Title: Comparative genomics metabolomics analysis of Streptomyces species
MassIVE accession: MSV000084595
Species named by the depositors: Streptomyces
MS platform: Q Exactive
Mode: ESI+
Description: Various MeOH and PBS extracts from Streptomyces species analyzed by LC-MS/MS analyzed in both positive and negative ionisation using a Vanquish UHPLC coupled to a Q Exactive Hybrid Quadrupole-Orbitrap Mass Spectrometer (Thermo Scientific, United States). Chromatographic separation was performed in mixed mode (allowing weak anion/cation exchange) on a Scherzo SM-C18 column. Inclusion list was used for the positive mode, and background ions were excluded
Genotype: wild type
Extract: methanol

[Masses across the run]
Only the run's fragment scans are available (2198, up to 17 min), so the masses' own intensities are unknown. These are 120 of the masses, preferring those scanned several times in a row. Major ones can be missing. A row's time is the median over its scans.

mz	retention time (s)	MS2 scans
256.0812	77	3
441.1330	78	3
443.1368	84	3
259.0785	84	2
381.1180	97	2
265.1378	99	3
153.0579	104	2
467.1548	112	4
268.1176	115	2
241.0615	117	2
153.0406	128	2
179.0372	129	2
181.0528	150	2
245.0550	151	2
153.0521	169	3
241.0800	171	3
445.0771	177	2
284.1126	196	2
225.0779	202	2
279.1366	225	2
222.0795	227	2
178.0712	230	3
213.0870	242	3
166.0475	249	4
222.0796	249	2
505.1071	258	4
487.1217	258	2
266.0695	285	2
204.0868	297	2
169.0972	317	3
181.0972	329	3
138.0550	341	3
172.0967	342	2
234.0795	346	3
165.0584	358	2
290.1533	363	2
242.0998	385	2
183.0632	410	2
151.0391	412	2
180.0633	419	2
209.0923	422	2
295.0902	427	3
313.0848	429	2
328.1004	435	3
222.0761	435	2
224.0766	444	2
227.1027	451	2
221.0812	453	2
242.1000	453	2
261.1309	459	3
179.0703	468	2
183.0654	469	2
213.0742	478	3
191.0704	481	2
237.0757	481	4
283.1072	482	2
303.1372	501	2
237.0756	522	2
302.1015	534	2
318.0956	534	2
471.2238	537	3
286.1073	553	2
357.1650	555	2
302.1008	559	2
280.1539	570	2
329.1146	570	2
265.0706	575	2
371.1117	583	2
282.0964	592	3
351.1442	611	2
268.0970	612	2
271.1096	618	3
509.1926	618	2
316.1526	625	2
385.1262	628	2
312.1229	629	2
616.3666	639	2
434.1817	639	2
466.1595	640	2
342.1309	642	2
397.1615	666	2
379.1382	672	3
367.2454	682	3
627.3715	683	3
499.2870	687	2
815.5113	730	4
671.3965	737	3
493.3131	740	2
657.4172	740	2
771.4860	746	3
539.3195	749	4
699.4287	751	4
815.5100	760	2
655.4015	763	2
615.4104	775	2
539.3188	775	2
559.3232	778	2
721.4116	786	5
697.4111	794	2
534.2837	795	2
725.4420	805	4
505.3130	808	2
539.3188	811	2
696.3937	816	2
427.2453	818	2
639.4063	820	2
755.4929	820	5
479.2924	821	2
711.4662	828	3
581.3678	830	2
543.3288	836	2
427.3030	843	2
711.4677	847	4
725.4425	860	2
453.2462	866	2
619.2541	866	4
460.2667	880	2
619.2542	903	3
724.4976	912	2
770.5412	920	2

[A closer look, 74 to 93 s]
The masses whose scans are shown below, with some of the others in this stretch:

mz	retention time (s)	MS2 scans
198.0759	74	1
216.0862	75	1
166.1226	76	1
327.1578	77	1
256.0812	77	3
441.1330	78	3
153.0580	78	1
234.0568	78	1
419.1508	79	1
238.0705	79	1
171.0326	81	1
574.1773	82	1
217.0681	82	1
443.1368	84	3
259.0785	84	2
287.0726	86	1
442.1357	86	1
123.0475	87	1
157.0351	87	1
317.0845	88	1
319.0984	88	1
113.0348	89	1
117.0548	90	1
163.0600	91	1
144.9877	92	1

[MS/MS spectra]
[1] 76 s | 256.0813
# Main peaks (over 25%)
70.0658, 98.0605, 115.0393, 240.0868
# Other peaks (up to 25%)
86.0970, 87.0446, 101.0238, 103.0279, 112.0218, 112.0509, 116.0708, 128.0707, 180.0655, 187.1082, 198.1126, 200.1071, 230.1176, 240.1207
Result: Best ion formula, uncertain: C11H14NO6+. Confidence 0.86.
Fragment ions: 70.0658: C4H8N+ | 87.0446: C4H7O2+ | 98.0605: C5H8NO+ | 101.0238: C4H5O3+ | 115.0393: C5H7O3+ | 116.0708: C5H10NO2+ | 128.0707: C6H10NO2+ | 180.0655: C9H10NO3+ loss of C2H4O3

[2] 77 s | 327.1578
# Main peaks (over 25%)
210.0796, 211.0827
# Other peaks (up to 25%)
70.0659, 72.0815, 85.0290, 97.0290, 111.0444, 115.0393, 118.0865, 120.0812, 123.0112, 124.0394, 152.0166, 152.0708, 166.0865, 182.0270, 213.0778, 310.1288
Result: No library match. Formula: undetermined. Fragments with one fitting formula: 152.0708 C8H10NO2+, 124.0394 C6H6NO2+, 118.0865 C5H12NO2+, 115.0393 C5H7O3+, 111.0444 C6H7O2+, 97.0290 C5H5O2+, 85.0290 C4H5O2+, 72.0815 C4H10N+, 70.0659 C4H8N+.

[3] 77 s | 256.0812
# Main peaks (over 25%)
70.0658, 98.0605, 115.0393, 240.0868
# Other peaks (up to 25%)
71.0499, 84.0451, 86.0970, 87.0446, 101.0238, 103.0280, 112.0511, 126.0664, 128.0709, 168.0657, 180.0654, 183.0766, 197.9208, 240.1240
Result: Best ion formula, uncertain: C11H14NO6+. Confidence 0.86.
Fragment ions: 70.0658: C4H8N+ | 71.0499: C4H7O+ | 84.0451: C4H6NO+ | 87.0446: C4H7O2+ | 98.0605: C5H8NO+ | 101.0238: C4H5O3+ | 115.0393: C5H7O3+ | 128.0709: C6H10NO2+ | 168.0657: C8H10NO3+ loss of C3H4O3 | 180.0654: C9H10NO3+ loss of C2H4O3

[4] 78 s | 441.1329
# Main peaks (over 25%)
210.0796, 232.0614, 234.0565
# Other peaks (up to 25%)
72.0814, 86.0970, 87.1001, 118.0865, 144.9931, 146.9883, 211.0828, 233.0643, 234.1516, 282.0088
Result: Best ion formula, uncertain: C14H30N2NaO8S2+. Confidence 0.86. Likely class: Oxazinanes.
Fragment ions: 86.0970: C5H12N+ | 144.9931: C3H6NaO3S+ | 210.0796: C7H16NO4S+ | 211.0828: C8H19O2S2+

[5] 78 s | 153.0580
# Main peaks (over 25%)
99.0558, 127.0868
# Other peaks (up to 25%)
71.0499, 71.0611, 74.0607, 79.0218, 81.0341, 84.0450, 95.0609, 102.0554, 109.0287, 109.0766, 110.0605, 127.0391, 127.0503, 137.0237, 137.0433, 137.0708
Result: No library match. Formula: undetermined. Fragments with one fitting formula: 74.0607 C3H8NO+.

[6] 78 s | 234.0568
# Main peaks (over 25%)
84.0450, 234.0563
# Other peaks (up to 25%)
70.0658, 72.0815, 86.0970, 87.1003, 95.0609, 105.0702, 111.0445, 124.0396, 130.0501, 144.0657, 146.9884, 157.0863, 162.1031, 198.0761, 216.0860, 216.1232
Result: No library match. Formula: undetermined. Fragments with one fitting formula: 157.0863 C8H13O3+, 124.0396 C6H6NO2+, 105.0702 C8H9+, 95.0609 C5H7N2+, 86.0970 C5H12N+, 84.0450 C4H6NO+, 72.0815 C4H10N+, 70.0658 C4H8N+. Commonly read as 86.0970 (leucine or isoleucine immonium), 84.0450 (glutamate or glutamine fragment), though other structures fit.

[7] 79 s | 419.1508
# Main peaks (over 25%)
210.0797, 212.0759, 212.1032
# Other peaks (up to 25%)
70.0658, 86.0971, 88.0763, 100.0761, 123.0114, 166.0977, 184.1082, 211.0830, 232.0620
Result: The ion at 210.0797 would be the monomer if this is a proton-bound dimer. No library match. Formula: undetermined. Fragments with one fitting formula: 166.0977 C8H12N3O+, 100.0761 C5H10NO+.

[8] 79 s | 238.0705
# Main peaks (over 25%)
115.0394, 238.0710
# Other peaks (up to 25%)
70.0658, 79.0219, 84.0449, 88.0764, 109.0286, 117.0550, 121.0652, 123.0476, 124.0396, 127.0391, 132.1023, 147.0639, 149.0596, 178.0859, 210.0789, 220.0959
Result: Best ion formula, uncertain: C11H12NO5+. Another ion of the same compound would help confirm this. Confidence 0.53.
Fragment ions: 70.0658: C4H8N+ | 115.0394: C5H7O3+ | 124.0396: C6H6NO2+ | 238.0710: precursor

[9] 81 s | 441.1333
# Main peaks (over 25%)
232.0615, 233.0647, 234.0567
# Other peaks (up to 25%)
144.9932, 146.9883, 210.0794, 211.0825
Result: Best ion formula, uncertain: C14H30N2NaO8S2+. Confidence 0.86. Likely class: Oxazinanes.
Fragment ions: 144.9932: C3H6NaO3S+

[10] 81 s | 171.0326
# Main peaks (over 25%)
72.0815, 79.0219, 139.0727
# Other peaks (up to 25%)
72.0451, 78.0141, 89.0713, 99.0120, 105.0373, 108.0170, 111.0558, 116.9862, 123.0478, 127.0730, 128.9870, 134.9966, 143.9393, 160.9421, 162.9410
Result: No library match. Formula: undetermined. Fragments with one fitting formula: 111.0558 C5H7N2O+.

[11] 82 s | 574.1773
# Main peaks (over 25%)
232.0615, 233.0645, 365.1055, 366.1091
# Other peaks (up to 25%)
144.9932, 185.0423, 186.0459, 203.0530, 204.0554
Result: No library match. Candidate ion formulas, none certain: C32H27F3N3O2S+, score 0.48.

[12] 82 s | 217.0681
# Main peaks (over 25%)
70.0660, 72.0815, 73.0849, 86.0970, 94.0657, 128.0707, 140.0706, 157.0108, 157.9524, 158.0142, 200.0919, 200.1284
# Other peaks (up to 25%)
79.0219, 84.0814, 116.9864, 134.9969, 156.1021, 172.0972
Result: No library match. Formula: undetermined. Fragments with one fitting formula: 140.0706 C7H10NO2+.

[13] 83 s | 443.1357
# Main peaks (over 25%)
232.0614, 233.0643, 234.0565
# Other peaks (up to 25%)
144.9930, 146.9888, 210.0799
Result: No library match. Candidate ion formulas, none certain: C19H24N4NaO5S+, score 0.10.

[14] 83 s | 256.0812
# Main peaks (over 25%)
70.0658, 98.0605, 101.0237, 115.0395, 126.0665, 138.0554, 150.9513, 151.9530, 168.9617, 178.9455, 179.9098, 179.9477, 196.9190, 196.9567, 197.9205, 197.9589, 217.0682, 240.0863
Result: Best ion formula, uncertain: C11H14NO6+. Much of the strong signal is not assigned to this ion.

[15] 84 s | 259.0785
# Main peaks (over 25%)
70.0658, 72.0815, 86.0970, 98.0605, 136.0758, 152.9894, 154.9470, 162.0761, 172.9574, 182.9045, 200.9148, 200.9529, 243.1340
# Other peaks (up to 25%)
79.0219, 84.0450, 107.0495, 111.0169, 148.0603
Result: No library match. Formula: undetermined. Fragments with one fitting formula: 136.0758 C8H10NO+, 107.0495 C7H7O+. Commonly read as 136.0758 (tyrosine immonium), though other structures fit.

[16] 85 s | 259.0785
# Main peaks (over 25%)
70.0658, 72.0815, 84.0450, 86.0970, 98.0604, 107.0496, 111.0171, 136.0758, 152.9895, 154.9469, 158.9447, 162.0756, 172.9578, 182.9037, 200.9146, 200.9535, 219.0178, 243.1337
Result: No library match. Formula: undetermined. Fragments with one fitting formula: 136.0758 C8H10NO+, 107.0496 C7H7O+, 98.0604 C5H8NO+. Commonly read as 136.0758 (tyrosine immonium), though other structures fit.

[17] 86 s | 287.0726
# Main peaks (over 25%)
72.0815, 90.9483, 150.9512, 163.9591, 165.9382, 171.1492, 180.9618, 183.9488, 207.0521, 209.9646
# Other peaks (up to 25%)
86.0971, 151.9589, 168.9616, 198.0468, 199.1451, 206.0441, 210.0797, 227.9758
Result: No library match. Formula: undetermined. Fragments with one fitting formula: 86.0971 C5H12N+, 72.0815 C4H10N+. Commonly read as 86.0971 (leucine or isoleucine immonium), though other structures fit.

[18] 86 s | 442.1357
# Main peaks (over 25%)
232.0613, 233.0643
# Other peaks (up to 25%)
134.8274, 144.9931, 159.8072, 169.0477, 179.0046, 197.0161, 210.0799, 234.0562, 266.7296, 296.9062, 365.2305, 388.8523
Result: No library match. Formula: undetermined.

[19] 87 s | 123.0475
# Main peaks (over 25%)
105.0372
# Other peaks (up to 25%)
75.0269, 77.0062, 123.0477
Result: Likely formula C4H10O2S ([M+H]+, ion C4H11O2S+). Confidence 0.99. Likely class: Sulfenyl compounds.
Fragment ions: 77.0062: C2H5OS+ loss of C2H6O | 105.0372: C4H9OS+ loss of H2O | 123.0477: precursor
Chance of each structure for C4H10O2S [M+H]+: Thiodiglycol, OCCSCCO 48% | 4-sulfanylbutane-1,3-diol, OCCC(O)CS 5% | not listed 47%

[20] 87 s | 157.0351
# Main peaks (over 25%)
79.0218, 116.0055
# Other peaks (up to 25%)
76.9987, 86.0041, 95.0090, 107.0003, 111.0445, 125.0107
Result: Best ion formula, uncertain: C4H13O2S2+. This spectrum alone may not be enough to confirm it. Much of the strong signal is not assigned to this ion.

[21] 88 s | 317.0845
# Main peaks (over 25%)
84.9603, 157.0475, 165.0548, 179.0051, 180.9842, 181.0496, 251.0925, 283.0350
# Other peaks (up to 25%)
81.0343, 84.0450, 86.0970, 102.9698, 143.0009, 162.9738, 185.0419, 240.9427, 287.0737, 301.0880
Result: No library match. Formula: undetermined. Neutral losses: CH2O to 287.0737, C5H8O4 to 185.0419. Fragments with one fitting formula: 86.0970 C5H12N+, 84.0450 C4H6NO+, 81.0343 C5H5O+. Commonly read as 86.0970 (leucine or isoleucine immonium), 84.0450 (glutamate or glutamine fragment), though other structures fit.

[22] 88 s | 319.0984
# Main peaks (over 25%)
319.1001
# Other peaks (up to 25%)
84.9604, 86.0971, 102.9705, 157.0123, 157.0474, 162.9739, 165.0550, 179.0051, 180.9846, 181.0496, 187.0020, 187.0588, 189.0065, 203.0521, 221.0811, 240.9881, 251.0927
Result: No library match. Formula: undetermined. Fragments with one fitting formula: 86.0971 C5H12N+. Commonly read as 86.0971 (leucine or isoleucine immonium), though other structures fit.

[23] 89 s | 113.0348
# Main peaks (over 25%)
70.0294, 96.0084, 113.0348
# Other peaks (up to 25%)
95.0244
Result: Likely Uracil, O=c1cc[nH]c(=O)[nH]1 (C4H4N2O2, [M+H]+). Confidence 0.80. Likely class: Diazines.
Fragment ions: 70.0294: C3H4NO+ loss of HNCO | 95.0244: C4H3N2O+ loss of H2O | 96.0084: C4H2NO2+ loss of NH3 | 113.0348: precursor
Chance of each structure for C4H4N2O2 [M+H]+: Uracil, O=c1cc[nH]c(=O)[nH]1 80% | not listed 20%

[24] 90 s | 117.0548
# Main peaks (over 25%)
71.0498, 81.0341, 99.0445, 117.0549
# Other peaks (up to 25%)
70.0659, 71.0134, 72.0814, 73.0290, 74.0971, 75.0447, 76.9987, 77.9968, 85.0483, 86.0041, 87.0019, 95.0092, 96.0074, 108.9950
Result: Likely formula C5H8O3 ([M+H]+, ion C5H9O3+). Confidence 0.82.
Fragment ions: 71.0134: C3H3O2+ loss of C2H6O | 71.0498: C4H7O+ loss of CH2O2 | 73.0290: C3H5O2+ loss of C2H4O | 75.0447: C3H7O2+ loss of C2H2O | 81.0341: C5H5O+ loss of 2 H2O | 99.0445: C5H7O2+ loss of H2O | 117.0549: precursor

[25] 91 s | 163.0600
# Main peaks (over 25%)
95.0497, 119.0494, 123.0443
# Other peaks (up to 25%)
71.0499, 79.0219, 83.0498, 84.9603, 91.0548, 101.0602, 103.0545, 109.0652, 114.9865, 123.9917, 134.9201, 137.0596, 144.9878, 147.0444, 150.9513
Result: Ion formula C6H11O5+; adduct and structure open. A better scan would help confirm this. Much of the strong signal is not assigned to this ion.

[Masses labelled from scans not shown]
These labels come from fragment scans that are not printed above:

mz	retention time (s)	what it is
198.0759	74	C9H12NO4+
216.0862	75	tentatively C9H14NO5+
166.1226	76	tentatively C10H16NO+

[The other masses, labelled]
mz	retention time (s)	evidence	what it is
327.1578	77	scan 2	unknown
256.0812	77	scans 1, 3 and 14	tentatively C11H14NO6+
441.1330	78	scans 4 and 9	tentatively C14H30N2NaO8S2+
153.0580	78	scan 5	unknown
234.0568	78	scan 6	unknown
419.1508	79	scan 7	unknown
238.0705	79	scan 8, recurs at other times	tentatively C11H12NO5+ (perhaps background, or a peak's tail)
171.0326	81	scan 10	unknown
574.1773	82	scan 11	unknown
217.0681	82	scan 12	unknown
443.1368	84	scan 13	unknown
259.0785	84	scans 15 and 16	unknown
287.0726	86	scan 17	unknown
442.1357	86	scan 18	unknown
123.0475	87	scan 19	probably C4H10O2S [M+H]+
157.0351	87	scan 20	tentatively C4H13O2S2+ (the spectrum may be mixed)
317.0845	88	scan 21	unknown
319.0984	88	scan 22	unknown
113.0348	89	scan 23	likely Uracil, C4H4N2O2 [M+H]+
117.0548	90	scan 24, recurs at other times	probably C5H8O3 [M+H]+ (perhaps background, or a peak's tail)
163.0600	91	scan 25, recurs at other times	probably C6H11O5+ (the spectrum may be mixed) (perhaps background, or a peak's tail)
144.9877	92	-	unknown